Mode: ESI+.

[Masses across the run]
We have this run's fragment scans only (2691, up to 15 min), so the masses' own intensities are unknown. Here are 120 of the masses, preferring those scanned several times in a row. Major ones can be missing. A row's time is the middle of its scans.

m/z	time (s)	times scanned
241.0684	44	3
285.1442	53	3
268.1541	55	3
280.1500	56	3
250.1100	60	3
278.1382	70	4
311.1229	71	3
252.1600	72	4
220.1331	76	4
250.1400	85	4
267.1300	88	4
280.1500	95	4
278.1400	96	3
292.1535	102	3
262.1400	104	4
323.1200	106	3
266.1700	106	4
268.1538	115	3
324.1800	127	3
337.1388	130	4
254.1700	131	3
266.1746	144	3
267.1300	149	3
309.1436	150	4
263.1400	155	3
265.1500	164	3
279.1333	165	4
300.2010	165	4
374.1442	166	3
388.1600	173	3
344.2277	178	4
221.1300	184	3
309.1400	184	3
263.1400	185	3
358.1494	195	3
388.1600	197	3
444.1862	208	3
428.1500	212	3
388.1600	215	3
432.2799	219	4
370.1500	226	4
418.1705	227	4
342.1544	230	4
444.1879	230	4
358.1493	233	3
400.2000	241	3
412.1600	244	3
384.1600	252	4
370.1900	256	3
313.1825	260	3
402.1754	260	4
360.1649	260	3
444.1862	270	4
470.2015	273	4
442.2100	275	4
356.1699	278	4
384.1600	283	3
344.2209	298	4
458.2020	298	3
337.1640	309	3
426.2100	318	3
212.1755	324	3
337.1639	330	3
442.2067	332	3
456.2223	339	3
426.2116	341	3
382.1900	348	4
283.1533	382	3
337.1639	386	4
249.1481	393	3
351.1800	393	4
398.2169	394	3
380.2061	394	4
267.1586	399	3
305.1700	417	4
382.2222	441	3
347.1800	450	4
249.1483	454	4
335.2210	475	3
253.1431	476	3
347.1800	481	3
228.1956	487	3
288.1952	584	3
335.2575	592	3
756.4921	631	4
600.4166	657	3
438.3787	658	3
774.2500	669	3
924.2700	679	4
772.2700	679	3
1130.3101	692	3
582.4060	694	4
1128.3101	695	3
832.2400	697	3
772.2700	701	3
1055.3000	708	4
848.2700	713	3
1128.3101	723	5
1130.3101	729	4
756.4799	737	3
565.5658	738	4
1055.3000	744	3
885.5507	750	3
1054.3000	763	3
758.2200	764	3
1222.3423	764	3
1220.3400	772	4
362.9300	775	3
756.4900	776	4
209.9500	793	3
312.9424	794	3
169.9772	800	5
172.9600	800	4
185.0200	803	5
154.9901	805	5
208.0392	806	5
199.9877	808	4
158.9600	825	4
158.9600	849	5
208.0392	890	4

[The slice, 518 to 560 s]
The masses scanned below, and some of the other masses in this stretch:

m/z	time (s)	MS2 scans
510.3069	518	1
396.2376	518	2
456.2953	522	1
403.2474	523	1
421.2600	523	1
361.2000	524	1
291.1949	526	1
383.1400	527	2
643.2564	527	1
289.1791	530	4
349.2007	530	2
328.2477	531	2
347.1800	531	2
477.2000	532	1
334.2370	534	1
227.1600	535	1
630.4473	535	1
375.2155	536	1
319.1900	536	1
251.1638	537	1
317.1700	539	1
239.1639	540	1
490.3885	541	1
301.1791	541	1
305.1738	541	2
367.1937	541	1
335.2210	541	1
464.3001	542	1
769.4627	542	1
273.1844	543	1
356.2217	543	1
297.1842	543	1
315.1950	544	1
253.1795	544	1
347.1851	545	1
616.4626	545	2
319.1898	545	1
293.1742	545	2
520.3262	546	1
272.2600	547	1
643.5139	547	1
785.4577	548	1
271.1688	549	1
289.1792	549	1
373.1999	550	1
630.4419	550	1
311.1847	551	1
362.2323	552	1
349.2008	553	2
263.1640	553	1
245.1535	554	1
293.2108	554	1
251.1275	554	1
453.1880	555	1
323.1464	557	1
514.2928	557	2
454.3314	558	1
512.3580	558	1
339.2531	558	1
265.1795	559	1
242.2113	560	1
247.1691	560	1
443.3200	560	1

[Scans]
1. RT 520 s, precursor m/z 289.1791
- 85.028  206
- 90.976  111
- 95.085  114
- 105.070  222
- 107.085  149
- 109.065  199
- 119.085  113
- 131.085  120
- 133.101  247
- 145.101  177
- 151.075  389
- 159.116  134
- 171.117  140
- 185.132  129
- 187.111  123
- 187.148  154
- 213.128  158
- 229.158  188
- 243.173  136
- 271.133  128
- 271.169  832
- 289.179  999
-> The ion is C18H25O3+. (p = 0.99).
Fragment ions: 85.028 C4H5O2+ | 95.085 C7H11+ | 105.070 C8H9+ | 107.085 C8H11+ | 109.065 C7H9O+ | 119.085 C9H11+ | 131.085 C10H11+ | 151.075 C9H11O2+ | 159.116 C12H15+ | 171.117 C13H15+ | 185.132 C14H17+ | 187.111 C13H15O+ | 187.148 C14H19+ | 213.128 C15H17O+ (C3H8O2 lost) | 229.158 C16H21O+ (C2H4O2 lost) | 243.173 C17H23O+ (CH2O2 lost) | 271.169 C18H23O2+ (H2O lost) | 289.179 precursor

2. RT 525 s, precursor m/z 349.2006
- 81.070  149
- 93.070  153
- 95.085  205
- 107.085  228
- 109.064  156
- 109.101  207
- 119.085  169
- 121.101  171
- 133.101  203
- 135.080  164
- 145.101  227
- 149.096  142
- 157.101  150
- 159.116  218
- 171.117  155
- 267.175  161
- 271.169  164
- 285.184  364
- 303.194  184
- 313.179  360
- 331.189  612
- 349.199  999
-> Level 3: related to the [M+H]+ ion of 3,8,12,16-tetramethyl-7,18-dioxatricyclo[13.3.0.06,8]octadeca-2,11,15-trien-17-one, CC1=CCCC2(C)OC2CCC(C)=CC2OC(=O)C(C)=C2CC1, with +O2 (+31.9898 Da). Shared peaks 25, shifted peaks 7. So [M+H]+ of C20H28O5. Treat the relationship as a lead only.
Fragment ions: 81.070 C6H9+ | 93.070 C7H9+ | 95.085 C7H11+ | 107.085 C8H11+ | 109.101 C8H13+ | 119.085 C9H11+ | 135.080 C9H11O+ | 149.096 C10H13O+ | 157.101 C12H13+ | 159.116 C12H15+ | 171.117 C13H15+ | 285.184 C19H25O2+ (CH2O2 + H2O lost) | 303.194 C19H27O3+ (CH2O2 lost) | 313.179 C20H25O3+ (2 H2O lost) | 331.189 C20H27O4+ (H2O lost) | 349.199 precursor

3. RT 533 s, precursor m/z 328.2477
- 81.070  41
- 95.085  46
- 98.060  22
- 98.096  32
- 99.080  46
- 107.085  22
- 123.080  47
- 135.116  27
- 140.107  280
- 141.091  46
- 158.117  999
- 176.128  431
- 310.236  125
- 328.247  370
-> C18H33NO4, [M+H]+: CC(C)CC1NC(=O)CCCCCCCC(C)OC(=O)CC1O or an isomer (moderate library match).
Fragment ions: 107.085 C8H11+ | 123.080 C8H11O+ | 135.116 C10H15+ | 140.107 C8H14NO+ | 158.117 C8H16NO2+ | 176.128 C8H18NO3+ | 310.236 C18H32NO3+ (H2O lost) | 328.247 precursor

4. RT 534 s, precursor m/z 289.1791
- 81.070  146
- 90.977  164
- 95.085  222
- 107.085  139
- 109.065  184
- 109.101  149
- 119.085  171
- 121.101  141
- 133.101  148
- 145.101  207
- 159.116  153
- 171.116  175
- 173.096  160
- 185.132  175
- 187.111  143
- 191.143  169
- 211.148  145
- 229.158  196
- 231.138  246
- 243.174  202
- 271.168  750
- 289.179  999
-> The ion is C18H25O3+. (p = 0.98).
Fragment ions: 81.070 C6H9+ | 95.085 C7H11+ | 107.085 C8H11+ | 109.065 C7H9O+ | 109.101 C8H13+ | 119.085 C9H11+ | 159.116 C12H15+ | 171.116 C13H15+ | 173.096 C12H13O+ | 185.132 C14H17+ | 187.111 C13H15O+ | 191.143 C13H19O+ (C5H6O2 lost) | 211.148 C16H19+ (C2H6O3 lost) | 229.158 C16H21O+ (C2H4O2 lost) | 231.138 C15H19O2+ (C3H6O lost) | 243.174 C17H23O+ (CH2O2 lost) | 271.168 C18H23O2+ (H2O lost) | 289.179 precursor

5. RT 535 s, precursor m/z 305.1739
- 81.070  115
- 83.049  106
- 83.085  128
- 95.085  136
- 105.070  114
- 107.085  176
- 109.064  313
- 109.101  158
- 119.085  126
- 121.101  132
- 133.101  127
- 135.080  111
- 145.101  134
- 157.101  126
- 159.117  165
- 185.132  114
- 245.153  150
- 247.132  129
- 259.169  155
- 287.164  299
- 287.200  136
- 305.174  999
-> The ion is C18H25O4+. (p = 1.00).
Fragment ions: 81.070 C6H9+ | 83.049 C5H7O+ | 83.085 C6H11+ | 95.085 C7H11+ | 105.070 C8H9+ | 107.085 C8H11+ | 109.064 C7H9O+ | 109.101 C8H13+ | 119.085 C9H11+ | 135.080 C9H11O+ | 157.101 C12H13+ | 159.117 C12H15+ | 185.132 C14H17+ | 245.153 C16H21O2+ (C2H4O2 lost) | 247.132 C15H19O3+ (C3H6O lost) | 259.169 C17H23O2+ (CH2O2 lost) | 287.164 C18H23O3+ (H2O lost) | 305.174 precursor

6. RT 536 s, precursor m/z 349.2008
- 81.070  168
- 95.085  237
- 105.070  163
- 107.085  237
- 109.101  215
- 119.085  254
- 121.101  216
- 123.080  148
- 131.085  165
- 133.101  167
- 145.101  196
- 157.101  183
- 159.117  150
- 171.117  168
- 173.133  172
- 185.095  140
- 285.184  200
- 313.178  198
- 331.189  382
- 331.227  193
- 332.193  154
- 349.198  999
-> The ion is C20H29O5+. (p = 1.00).
Fragment ions: 81.070 C6H9+ | 95.085 C7H11+ | 105.070 C8H9+ | 107.085 C8H11+ | 109.101 C8H13+ | 119.085 C9H11+ | 123.080 C8H11O+ | 131.085 C10H11+ | 157.101 C12H13+ | 159.117 C12H15+ | 171.117 C13H15+ | 173.133 C13H17+ | 185.095 C13H13O+ | 285.184 C19H25O2+ (CH2O2 + H2O lost) | 313.178 C20H25O3+ (2 H2O lost) | 331.189 C20H27O4+ (H2O lost) | 349.198 precursor

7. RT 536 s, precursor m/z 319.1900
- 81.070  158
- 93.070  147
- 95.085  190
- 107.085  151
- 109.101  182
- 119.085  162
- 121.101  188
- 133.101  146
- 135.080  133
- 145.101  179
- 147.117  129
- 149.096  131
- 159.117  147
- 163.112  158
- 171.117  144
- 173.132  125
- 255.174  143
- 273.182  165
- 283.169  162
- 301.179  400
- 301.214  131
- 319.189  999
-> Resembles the [M+H-2H2O]+ spectrum of Dihydroartemisinin (CC1CCC2C(C)C(O)OC3OC4(C)CCC1C32OO4, m/z 249.1485); the precursor differs by +C4H6O. 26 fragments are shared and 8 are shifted. That gives C19H27O4+. The link is tentative.
Fragment ions: 81.070 C6H9+ | 93.070 C7H9+ | 95.085 C7H11+ | 107.085 C8H11+ | 119.085 C9H11+ | 135.080 C9H11O+ | 147.117 C11H15+ | 149.096 C10H13O+ | 163.112 C11H15O+ | 171.117 C13H15+ | 255.174 C18H23O+ (CH2O2 + H2O lost) | 283.169 C19H23O2+ (2 H2O lost) | 301.179 C19H25O3+ (H2O lost) | 319.189 precursor

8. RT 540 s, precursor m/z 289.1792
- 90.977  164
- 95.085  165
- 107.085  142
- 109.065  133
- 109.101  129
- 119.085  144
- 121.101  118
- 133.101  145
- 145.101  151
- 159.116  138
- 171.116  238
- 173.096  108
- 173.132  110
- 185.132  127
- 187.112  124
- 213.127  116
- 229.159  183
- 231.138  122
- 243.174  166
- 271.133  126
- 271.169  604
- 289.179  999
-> The ion is C18H25O3+. (p = 1.00).
Fragment ions: 95.085 C7H11+ | 107.085 C8H11+ | 109.065 C7H9O+ | 109.101 C8H13+ | 119.085 C9H11+ | 159.116 C12H15+ | 171.116 C13H15+ | 173.096 C12H13O+ | 173.132 C13H17+ | 185.132 C14H17+ | 187.112 C13H15O+ | 213.127 C15H17O+ (C3H8O2 lost) | 229.159 C16H21O+ (C2H4O2 lost) | 231.138 C15H19O2+ (C3H6O lost) | 243.174 C17H23O+ (CH2O2 lost) | 271.169 C18H23O2+ (H2O lost) | 289.179 precursor

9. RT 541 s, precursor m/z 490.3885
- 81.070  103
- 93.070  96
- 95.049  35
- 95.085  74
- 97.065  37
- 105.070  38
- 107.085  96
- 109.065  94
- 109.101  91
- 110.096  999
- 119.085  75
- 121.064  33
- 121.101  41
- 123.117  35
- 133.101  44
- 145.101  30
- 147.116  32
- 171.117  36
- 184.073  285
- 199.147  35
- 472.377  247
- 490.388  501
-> The ion is C30H52NO4+. (p = 0.99).
Fragment ions: 81.070 C6H9+ | 93.070 C7H9+ | 95.085 C7H11+ | 107.085 C8H11+ | 109.065 C7H9O+ | 109.101 C8H13+ | 110.096 C7H12N+ | 119.085 C9H11+ | 472.377 C30H50NO3+ (H2O lost) | 490.388 precursor

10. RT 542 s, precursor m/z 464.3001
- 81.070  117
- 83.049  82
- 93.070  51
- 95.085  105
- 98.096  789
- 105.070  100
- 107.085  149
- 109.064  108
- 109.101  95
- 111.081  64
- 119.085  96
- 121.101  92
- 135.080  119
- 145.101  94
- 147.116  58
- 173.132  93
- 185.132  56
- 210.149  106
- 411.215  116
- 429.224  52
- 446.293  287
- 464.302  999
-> The ion is C26H42NO6+. (p = 0.97).
Fragment ions: 81.070 C6H9+ | 83.049 C5H7O+ | 93.070 C7H9+ | 95.085 C7H11+ | 98.096 C6H12N+ | 105.070 C8H9+ | 107.085 C8H11+ | 109.064 C7H9O+ | 109.101 C8H13+ | 111.081 C7H11O+ | 119.085 C9H11+ | 135.080 C9H11O+ | 147.116 C11H15+ | 173.132 C13H17+ | 185.132 C14H17+ | 210.149 C12H20NO2+ | 464.302 precursor

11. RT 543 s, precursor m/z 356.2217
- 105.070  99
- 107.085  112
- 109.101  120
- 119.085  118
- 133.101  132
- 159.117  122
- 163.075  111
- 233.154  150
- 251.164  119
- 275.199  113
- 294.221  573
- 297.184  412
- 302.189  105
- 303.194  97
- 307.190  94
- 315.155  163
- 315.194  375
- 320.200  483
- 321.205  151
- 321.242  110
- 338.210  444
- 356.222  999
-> The ion is C22H30NO3+. (p = 0.95).
Fragment ions: 105.070 C8H9+ | 107.085 C8H11+ | 109.101 C8H13+ | 119.085 C9H11+ | 159.117 C12H15+ | 163.075 C10H11O2+ | 233.154 C15H21O2+ | 251.164 C15H23O3+ | 294.221 C21H28N+ (CH2O3 lost) | 297.184 C20H25O2+ (C2H5NO lost) | 302.189 C22H24N+ (3 H2O lost) | 303.194 C19H27O3+ (C3H3N lost) | 315.194 C20H27O3+ (C2H3N lost) | 320.200 C22H26NO+ (2 H2O lost) | 338.210 C22H28NO2+ (H2O lost) | 356.222 precursor

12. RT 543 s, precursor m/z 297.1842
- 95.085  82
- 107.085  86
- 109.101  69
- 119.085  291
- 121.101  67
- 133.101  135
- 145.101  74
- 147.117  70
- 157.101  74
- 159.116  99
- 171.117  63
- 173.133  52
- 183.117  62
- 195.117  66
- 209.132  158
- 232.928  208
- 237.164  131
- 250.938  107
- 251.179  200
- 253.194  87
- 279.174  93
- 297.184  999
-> The ion is C20H25O2+. (p = 0.98).
Fragment ions: 95.085 C7H11+ | 107.085 C8H11+ | 109.101 C8H13+ | 119.085 C9H11+ | 147.117 C11H15+ | 157.101 C12H13+ | 159.116 C12H15+ | 171.117 C13H15+ | 173.133 C13H17+ | 183.117 C14H15+ | 195.117 C15H15+ | 209.132 C16H17+ (C4H8O2 lost) | 237.164 C18H21+ (C2H4O2 lost) | 251.179 C19H23+ (CH2O2 lost) | 253.194 C19H25+ (CO2 lost) | 279.174 C20H23O+ (H2O lost) | 297.184 precursor

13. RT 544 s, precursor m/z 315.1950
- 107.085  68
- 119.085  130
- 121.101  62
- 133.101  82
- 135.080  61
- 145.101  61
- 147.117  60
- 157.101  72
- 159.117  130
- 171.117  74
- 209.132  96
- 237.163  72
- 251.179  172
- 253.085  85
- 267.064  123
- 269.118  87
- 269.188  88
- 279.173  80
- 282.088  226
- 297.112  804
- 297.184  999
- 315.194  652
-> The ion is C20H27O3+. (p = 0.97).
Fragment ions: 107.085 C8H11+ | 119.085 C9H11+ | 135.080 C9H11O+ | 147.117 C11H15+ | 157.101 C12H13+ | 159.117 C12H15+ | 171.117 C13H15+ | 209.132 C16H17+ | 237.163 C18H21+ (C2H6O3 lost) | 251.179 C19H23+ (CH2O2 + H2O lost) | 279.173 C20H23O+ (2 H2O lost) | 297.184 C20H25O2+ (H2O lost) | 315.194 precursor

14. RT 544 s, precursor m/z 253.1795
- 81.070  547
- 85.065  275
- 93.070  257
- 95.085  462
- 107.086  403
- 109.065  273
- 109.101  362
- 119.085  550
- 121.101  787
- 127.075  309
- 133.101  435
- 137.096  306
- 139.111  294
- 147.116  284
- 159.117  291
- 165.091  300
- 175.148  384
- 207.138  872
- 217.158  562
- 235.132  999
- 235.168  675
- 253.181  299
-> Ion C15H25O3+, likely [M+H]+ of C15H24O3; structure open. (p = 0.92).
Structure candidates for C15H24O3 [M+H]+, most likely first: 7-methylidene-10-oxo-4-propan-2-ylundec-5-enoic acid, C=C(C=CC(CCC(=O)O)C(C)C)CCC(C)=O, p=0.06 | tricinonoic acid, C=C(C=CC(CCC(C)=O)C(C)C)CCC(=O)O, p=0.05 | not listed, p=0.89
Fragment ions: 81.070 C6H9+ | 85.065 C5H9O+ | 93.070 C7H9+ | 95.085 C7H11+ | 107.086 C8H11+ | 109.065 C7H9O+ | 109.101 C8H13+ | 119.085 C9H11+ | 127.075 C7H11O2+ | 137.096 C9H13O+ | 139.111 C9H15O+ | 147.116 C11H15+ | 159.117 C12H15+ | 165.091 C10H13O2+ (C5H12O lost) | 175.148 C13H19+ (C2H6O3 lost) | 207.138 C13H19O2+ (C2H6O lost) | 217.158 C15H21O+ (2 H2O lost) | 235.168 C15H23O2+ (H2O lost) | 253.181 precursor

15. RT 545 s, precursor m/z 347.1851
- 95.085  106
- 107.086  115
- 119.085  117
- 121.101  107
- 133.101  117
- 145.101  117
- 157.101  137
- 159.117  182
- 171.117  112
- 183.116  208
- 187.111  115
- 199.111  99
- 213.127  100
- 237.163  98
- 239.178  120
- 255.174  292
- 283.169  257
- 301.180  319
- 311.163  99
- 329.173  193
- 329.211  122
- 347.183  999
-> The ion is C20H27O5+. (p = 1.00).
Fragment ions: 95.085 C7H11+ | 107.086 C8H11+ | 119.085 C9H11+ | 157.101 C12H13+ | 159.117 C12H15+ | 171.117 C13H15+ | 183.116 C14H15+ | 187.111 C13H15O+ | 199.111 C14H15O+ | 213.127 C15H17O+ | 237.163 C18H21+ | 239.178 C18H23+ | 255.174 C18H23O+ (C2H4O4 lost) | 283.169 C19H23O2+ (CH2O2 + H2O lost) | 301.180 C19H25O3+ (CH2O2 lost) | 311.163 C20H23O3+ (2 H2O lost) | 329.173 C20H25O4+ (H2O lost) | 347.183 precursor

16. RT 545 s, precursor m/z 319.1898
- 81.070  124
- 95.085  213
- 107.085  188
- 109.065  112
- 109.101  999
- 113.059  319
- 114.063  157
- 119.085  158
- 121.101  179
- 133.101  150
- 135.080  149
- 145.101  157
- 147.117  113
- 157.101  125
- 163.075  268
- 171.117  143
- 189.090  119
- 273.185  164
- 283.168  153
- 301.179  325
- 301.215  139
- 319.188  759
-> The ion is C19H27O4+. (p = 1.00).
Fragment ions: 81.070 C6H9+ | 95.085 C7H11+ | 107.085 C8H11+ | 109.065 C7H9O+ | 109.101 C8H13+ | 113.059 C6H9O2+ | 119.085 C9H11+ | 135.080 C9H11O+ | 147.117 C11H15+ | 157.101 C12H13+ | 163.075 C10H11O2+ | 171.117 C13H15+ | 189.090 C12H13O2+ | 273.185 C18H25O2+ (CH2O2 lost) | 283.168 C19H23O2+ (2 H2O lost) | 301.179 C19H25O3+ (H2O lost) | 319.188 precursor

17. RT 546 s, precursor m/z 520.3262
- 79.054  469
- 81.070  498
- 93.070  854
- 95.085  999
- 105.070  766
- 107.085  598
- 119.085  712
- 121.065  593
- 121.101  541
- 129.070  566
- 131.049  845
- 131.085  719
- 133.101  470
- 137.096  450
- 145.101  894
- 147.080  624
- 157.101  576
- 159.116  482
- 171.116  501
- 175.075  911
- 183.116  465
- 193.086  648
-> Ion C29H46NO7+, likely [M+NH4]+ of C29H42O7; structure open. (p = 0.86).
Fragment ions: 79.054 C6H7+ | 81.070 C6H9+ | 93.070 C7H9+ | 95.085 C7H11+ | 105.070 C8H9+ | 107.085 C8H11+ | 119.085 C9H11+ | 121.065 C8H9O+ | 129.070 C10H9+ | 131.049 C9H7O+ | 131.085 C10H11+ | 137.096 C9H13O+ | 147.080 C10H11O+ | 157.101 C12H13+ | 159.116 C12H15+ | 171.116 C13H15+ | 175.075 C11H11O2+ | 183.116 C14H15+ | 193.086 C11H13O3+

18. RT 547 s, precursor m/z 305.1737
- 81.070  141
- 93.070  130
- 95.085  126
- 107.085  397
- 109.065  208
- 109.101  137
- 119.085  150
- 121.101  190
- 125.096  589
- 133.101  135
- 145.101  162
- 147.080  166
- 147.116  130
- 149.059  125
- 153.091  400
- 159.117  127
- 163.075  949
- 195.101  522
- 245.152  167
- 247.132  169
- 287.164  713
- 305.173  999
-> The ion is C18H25O4+. (p = 1.00).
Fragment ions: 81.070 C6H9+ | 93.070 C7H9+ | 95.085 C7H11+ | 107.085 C8H11+ | 109.065 C7H9O+ | 109.101 C8H13+ | 119.085 C9H11+ | 125.096 C8H13O+ | 147.080 C10H11O+ | 147.116 C11H15+ | 149.059 C9H9O2+ | 153.091 C9H13O2+ | 159.117 C12H15+ | 163.075 C10H11O2+ | 195.101 C11H15O3+ | 245.152 C16H21O2+ (C2H4O2 lost) | 247.132 C15H19O3+ (C3H6O lost) | 287.164 C18H23O3+ (H2O lost) | 305.173 precursor

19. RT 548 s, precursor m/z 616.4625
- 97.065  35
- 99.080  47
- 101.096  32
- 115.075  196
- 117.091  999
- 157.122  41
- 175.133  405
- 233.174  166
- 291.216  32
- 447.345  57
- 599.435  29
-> [M+NH4]+ of C30H62O11: PPG (10), CC(O)COC(C)COC(C)COC(C)COC(C)COC(C)COC(C)COC(C)COC(C)COC(C)CO, or an isomer much like it. (p = 0.95).
Structure candidates for C30H62O11 [M+NH4]+, most likely first: PPG (10), CC(O)COC(C)COC(C)COC(C)COC(C)COC(C)COC(C)COC(C)COC(C)COC(C)CO, p=0.48 | CC(O)COC(C)COC(C)COC(C)COC(C)COCC(C)OCC(C)OCC(C)OCC(C)OCC(C)O, p=0.10 | not listed, p=0.42
Fragment ions: 99.080 C6H11O+ | 115.075 C6H11O2+ | 117.091 C6H13O2+ | 157.122 C9H17O2+ | 175.133 C9H19O3+ | 233.174 C12H25O4+

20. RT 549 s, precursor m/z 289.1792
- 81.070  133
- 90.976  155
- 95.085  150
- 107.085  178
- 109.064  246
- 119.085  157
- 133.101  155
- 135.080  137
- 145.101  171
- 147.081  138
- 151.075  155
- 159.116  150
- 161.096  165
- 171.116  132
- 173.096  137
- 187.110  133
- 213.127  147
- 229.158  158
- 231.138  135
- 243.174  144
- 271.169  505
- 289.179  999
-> The ion is C18H25O3+. (p = 0.99).
Structure candidates for C18H24O3 [M+H]+, most likely first: CC(=O)C=CC=C(C)C=CC1=C(C)C(=O)C(O)CC1(C)C, p=0.19 | not listed, p=0.81
Fragment ions: 81.070 C6H9+ | 95.085 C7H11+ | 107.085 C8H11+ | 109.064 C7H9O+ | 119.085 C9H11+ | 135.080 C9H11O+ | 147.081 C10H11O+ | 151.075 C9H11O2+ | 159.116 C12H15+ | 161.096 C11H13O+ | 171.116 C13H15+ | 173.096 C12H13O+ | 213.127 C15H17O+ (C3H8O2 lost) | 229.158 C16H21O+ (C2H4O2 lost) | 231.138 C15H19O2+ (C3H6O lost) | 243.174 C17H23O+ (CH2O2 lost) | 271.169 C18H23O2+ (H2O lost) | 289.179 precursor

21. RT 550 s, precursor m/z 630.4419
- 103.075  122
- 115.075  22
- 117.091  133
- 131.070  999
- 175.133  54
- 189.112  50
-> Ion C30H64NO12+, likely [M+NH4]+ of C30H60O12; structure open. (p = 0.96).
Structure candidates for C30H60O12 [M+NH4]+, most likely first: CC(O)COC(C)COC(C)COC(C)COC(C)COC(C)COC(C)COC(C)COC(C)COC(C)C(=O)O (in silico), p=0.09 | CC(O)COC(C)COC(C)COC(C)COC(C)COC(C)COC(C)COC(C)COC(C)COCCC(=O)O, p=0.06 | not listed, p=0.85
Fragment ions: 103.075 C5H11O2+ | 117.091 C6H13O2+ | 131.070 C6H11O3+ | 175.133 C9H19O3+ | 189.112 C9H17O4+

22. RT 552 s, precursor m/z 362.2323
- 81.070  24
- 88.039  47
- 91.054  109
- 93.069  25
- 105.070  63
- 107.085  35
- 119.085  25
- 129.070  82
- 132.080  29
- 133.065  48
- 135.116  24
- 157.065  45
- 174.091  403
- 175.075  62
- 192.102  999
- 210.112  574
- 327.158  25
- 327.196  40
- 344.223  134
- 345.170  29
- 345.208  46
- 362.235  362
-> The ion is C21H32NO4+. (p = 0.99).
Fragment ions: 88.039 C3H6NO2+ | 91.054 C7H7+ | 105.070 C8H9+ | 129.070 C10H9+ | 133.065 C9H9O+ | 157.065 C11H9O+ | 174.091 C11H12NO+ | 175.075 C11H11O2+ | 192.102 C11H14NO2+ | 210.112 C11H16NO3+ | 362.235 precursor

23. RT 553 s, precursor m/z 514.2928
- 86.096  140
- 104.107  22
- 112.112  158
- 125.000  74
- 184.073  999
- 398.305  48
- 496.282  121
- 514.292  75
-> [M+H]+ of LPC 18:5, C26H44NO7P (rule-based lipid annotation). The chain is known only by its carbons and double bonds.
Fragment ions: 86.096 C5H12N+ | 112.112 C7H14N+ | 125.000 C2H6O4P+ | 184.073 C5H15NO4P+ | 496.282 C26H43NO6P+ (H2O lost) | 514.292 precursor

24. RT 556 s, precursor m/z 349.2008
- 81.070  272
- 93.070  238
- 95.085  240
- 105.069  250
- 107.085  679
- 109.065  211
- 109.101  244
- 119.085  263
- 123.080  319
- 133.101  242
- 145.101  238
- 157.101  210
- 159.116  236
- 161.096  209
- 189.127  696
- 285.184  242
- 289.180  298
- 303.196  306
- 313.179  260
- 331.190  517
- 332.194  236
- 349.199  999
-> The ion is C20H29O5+. (p = 1.00).
Fragment ions: 81.070 C6H9+ | 93.070 C7H9+ | 95.085 C7H11+ | 105.069 C8H9+ | 107.085 C8H11+ | 109.065 C7H9O+ | 109.101 C8H13+ | 119.085 C9H11+ | 123.080 C8H11O+ | 157.101 C12H13+ | 159.116 C12H15+ | 161.096 C11H13O+ | 189.127 C13H17O+ | 285.184 C19H25O2+ (CH2O2 + H2O lost) | 289.180 C18H25O3+ (C2H4O2 lost) | 313.179 C20H25O3+ (2 H2O lost) | 331.190 C20H27O4+ (H2O lost) | 349.199 precursor

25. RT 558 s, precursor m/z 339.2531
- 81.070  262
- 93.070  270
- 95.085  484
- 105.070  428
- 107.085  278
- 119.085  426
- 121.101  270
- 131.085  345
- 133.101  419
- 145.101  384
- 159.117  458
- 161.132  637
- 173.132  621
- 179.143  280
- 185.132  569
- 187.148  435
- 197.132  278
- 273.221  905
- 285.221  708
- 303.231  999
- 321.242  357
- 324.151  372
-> The ion is C20H35O4+. (p = 1.00).
Fragment ions: 81.070 C6H9+ | 93.070 C7H9+ | 95.085 C7H11+ | 105.070 C8H9+ | 107.085 C8H11+ | 119.085 C9H11+ | 131.085 C10H11+ | 159.117 C12H15+ | 161.132 C12H17+ | 173.132 C13H17+ | 179.143 C12H19O+ | 185.132 C14H17+ | 273.221 C19H29O+ | 285.221 C20H29O+ (3 H2O lost) | 303.231 C20H31O2+ (2 H2O lost) | 321.242 C20H33O3+ (H2O lost)

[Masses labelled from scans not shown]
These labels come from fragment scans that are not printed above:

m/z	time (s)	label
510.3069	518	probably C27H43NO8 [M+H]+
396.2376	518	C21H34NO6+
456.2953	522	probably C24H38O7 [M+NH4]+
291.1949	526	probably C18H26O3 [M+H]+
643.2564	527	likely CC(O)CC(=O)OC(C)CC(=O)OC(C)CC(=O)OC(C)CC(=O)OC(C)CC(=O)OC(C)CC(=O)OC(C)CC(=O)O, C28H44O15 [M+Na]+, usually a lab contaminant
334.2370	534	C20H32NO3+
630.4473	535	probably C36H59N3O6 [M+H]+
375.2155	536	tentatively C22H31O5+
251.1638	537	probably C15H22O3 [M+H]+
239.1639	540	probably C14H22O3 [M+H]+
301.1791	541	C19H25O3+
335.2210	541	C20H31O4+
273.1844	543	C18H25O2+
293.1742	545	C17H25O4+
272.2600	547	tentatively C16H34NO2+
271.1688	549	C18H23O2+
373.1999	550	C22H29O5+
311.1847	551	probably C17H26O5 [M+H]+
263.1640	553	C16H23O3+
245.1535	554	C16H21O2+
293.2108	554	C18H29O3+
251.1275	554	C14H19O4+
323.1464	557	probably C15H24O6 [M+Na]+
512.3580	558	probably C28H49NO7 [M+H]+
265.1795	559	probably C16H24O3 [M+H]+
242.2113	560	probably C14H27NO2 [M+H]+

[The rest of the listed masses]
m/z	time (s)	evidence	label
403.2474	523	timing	probably [M+H-2H2O]+ of the molecule that gives 456.2953 (C24H38O7)
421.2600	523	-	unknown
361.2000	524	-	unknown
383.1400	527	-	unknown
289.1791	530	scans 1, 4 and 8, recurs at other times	C18H25O3+ (perhaps background, or a peak's tail)
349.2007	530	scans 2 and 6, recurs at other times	probably C20H28O5 [M+H]+ (perhaps background, or a peak's tail)
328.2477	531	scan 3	tentatively CC(C)CC1NC(=O)CCCCCCCC(C)OC(=O)CC1O or an isomer, C18H33NO4 [M+H]+
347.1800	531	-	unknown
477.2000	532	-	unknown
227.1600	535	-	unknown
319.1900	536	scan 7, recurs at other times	C19H27O4+ (perhaps background, or a peak's tail)
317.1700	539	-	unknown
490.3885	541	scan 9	C30H52NO4+
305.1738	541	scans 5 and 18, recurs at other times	C18H25O4+ (perhaps background, or a peak's tail)
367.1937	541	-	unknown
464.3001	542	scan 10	C26H42NO6+
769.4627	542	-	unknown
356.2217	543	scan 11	C22H30NO3+
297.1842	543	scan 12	C20H25O2+
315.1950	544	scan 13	C20H27O3+
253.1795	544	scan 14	probably C15H24O3 [M+H]+
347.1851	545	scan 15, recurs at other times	C20H27O5+ (perhaps background, or a peak's tail)
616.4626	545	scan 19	PPG (10) or an isomer, C30H62O11 [M+NH4]+, usually a lab contaminant
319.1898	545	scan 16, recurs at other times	C19H27O4+ (perhaps background, or a peak's tail)
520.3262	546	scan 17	probably C29H42O7 [M+NH4]+
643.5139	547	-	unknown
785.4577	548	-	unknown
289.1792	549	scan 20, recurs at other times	C18H25O3+ (perhaps background, or a peak's tail)
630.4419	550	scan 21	probably C30H60O12 [M+NH4]+
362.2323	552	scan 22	C21H32NO4+
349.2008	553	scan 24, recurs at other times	C20H29O5+ (perhaps background, or a peak's tail)
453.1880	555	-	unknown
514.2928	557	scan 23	LPC 18:5, C26H44NO7P [M+H]+
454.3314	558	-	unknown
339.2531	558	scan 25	C20H35O4+
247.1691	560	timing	probably [M+H-H2O]+ of the molecule that gives 265.1795 (C16H24O3)
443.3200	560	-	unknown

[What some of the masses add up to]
- At 522 s, 2 masses probably come from one molecule, C24H38O7: 456.2953 [M+NH4]+ and 403.2474 [M+H-2H2O]+.
- At 559 s, 2 masses probably come from one molecule, C16H24O3: 265.1795 [M+H]+ and 247.1691 [M+H-H2O]+.